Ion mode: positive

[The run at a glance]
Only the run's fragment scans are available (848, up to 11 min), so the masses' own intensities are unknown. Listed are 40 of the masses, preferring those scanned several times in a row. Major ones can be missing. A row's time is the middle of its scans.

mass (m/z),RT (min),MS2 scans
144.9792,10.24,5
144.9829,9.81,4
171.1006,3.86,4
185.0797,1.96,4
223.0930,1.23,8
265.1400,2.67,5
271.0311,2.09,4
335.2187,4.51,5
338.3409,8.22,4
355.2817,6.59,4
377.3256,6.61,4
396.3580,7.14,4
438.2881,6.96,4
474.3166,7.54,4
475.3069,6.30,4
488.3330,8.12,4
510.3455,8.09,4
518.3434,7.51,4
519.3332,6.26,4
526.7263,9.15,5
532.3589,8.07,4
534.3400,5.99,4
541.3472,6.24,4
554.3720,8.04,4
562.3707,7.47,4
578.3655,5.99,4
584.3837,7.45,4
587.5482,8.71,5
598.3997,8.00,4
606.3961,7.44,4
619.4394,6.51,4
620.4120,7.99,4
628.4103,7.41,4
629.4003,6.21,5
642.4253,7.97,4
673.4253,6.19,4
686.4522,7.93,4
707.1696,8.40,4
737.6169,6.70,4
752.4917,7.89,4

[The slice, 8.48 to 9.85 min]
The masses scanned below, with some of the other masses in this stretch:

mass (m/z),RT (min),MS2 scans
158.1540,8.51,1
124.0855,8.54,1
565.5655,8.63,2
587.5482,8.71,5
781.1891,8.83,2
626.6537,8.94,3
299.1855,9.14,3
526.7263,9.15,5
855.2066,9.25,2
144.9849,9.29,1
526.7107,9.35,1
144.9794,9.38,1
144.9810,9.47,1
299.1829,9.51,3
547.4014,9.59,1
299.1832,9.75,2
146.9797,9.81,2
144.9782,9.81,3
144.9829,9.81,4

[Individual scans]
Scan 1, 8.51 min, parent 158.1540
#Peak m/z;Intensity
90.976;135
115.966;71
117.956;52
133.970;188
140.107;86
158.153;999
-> The ion is C9H20NO+.

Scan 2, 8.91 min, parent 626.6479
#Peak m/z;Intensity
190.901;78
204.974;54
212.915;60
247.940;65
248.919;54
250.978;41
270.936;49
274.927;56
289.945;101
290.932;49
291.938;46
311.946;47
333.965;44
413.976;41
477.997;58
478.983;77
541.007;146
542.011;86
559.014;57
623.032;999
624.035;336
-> Reads as inorganic or metal-containing ion. Confidence 0.65.

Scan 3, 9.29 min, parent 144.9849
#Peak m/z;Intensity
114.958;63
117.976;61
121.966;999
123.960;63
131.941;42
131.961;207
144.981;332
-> Reads as inorganic or metal-containing ion. A better scan would help confirm this. Confidence 0.70.

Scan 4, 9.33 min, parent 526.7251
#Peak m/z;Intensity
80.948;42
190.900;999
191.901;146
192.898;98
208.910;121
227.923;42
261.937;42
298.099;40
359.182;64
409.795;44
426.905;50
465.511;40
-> Reads as inorganic or metal-containing ion. Confidence 0.80.

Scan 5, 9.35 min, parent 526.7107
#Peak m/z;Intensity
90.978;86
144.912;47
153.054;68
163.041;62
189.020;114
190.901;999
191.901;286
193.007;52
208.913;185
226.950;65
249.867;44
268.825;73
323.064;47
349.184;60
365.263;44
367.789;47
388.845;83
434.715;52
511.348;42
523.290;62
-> Reads as inorganic or metal-containing ion. Confidence 0.65.

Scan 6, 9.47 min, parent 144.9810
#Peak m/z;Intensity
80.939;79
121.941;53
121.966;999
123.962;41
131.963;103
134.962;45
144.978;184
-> Ion formula probably C2H7ClO3P+. A better scan would help confirm this. Much of the strong signal is not assigned to this ion.

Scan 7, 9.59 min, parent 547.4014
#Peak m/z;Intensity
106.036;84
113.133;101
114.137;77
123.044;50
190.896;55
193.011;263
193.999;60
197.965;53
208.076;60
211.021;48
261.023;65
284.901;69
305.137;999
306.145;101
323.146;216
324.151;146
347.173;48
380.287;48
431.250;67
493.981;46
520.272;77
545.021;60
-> [M+H]+ of C33H54O6; a weak lead is Tris(2-ethylhexyl)trimellitate, CCCCC(CC)COC(=O)c1ccc(C(=O)OCC(CC)CCCC)c(C(=O)OCC(CC)CCCC)c1 or something close to it. A better scan would help confirm this. Confidence 0.54.
Chance of each structure for C33H54O6 [M+H]+: 19% Tris(2-ethylhexyl)trimellitate, CCCCC(CC)COC(=O)c1ccc(C(=O)OCC(CC)CCCC)c(C(=O)OCC(CC)CCCC)c1 | 17% trioctyl benzene-1,2,4-tricarboxylate, CCCCCCCCOC(=O)c1ccc(C(=O)OCCCCCCCC)c(C(=O)OCCCCCCCC)c1 | 5% tris(2-methylheptyl) benzene-1,2,4-tricarboxylate, CCCCCC(C)COC(=O)c1ccc(C(=O)OCC(C)CCCCC)c(C(=O)OCC(C)CCCCC)c1 | 59% not listed

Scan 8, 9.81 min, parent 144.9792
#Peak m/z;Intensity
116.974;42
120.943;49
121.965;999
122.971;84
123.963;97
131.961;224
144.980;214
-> Reads as inorganic or metal-containing ion. Confidence 0.80.

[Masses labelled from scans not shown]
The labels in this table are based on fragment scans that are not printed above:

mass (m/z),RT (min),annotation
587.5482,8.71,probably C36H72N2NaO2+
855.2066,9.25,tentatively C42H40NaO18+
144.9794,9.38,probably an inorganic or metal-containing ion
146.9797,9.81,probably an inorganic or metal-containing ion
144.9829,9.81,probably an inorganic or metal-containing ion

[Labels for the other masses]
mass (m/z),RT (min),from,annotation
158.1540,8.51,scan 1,probably C9H20NO+
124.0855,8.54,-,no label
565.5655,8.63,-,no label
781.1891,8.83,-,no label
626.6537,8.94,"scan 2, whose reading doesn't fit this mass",no label
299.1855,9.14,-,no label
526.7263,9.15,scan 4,probably an inorganic or metal-containing ion
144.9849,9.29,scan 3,probably an inorganic or metal-containing ion
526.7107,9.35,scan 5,probably an inorganic or metal-containing ion
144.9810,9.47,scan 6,tentatively C2H7ClO3P+ (the spectrum may be mixed)
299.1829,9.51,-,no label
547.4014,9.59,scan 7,"tentatively Tris(2-ethylhexyl)trimellitate or an isomer, C33H54O6 [M+H]+, usually a lab contaminant"
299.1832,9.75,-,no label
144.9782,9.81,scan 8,probably an inorganic or metal-containing ion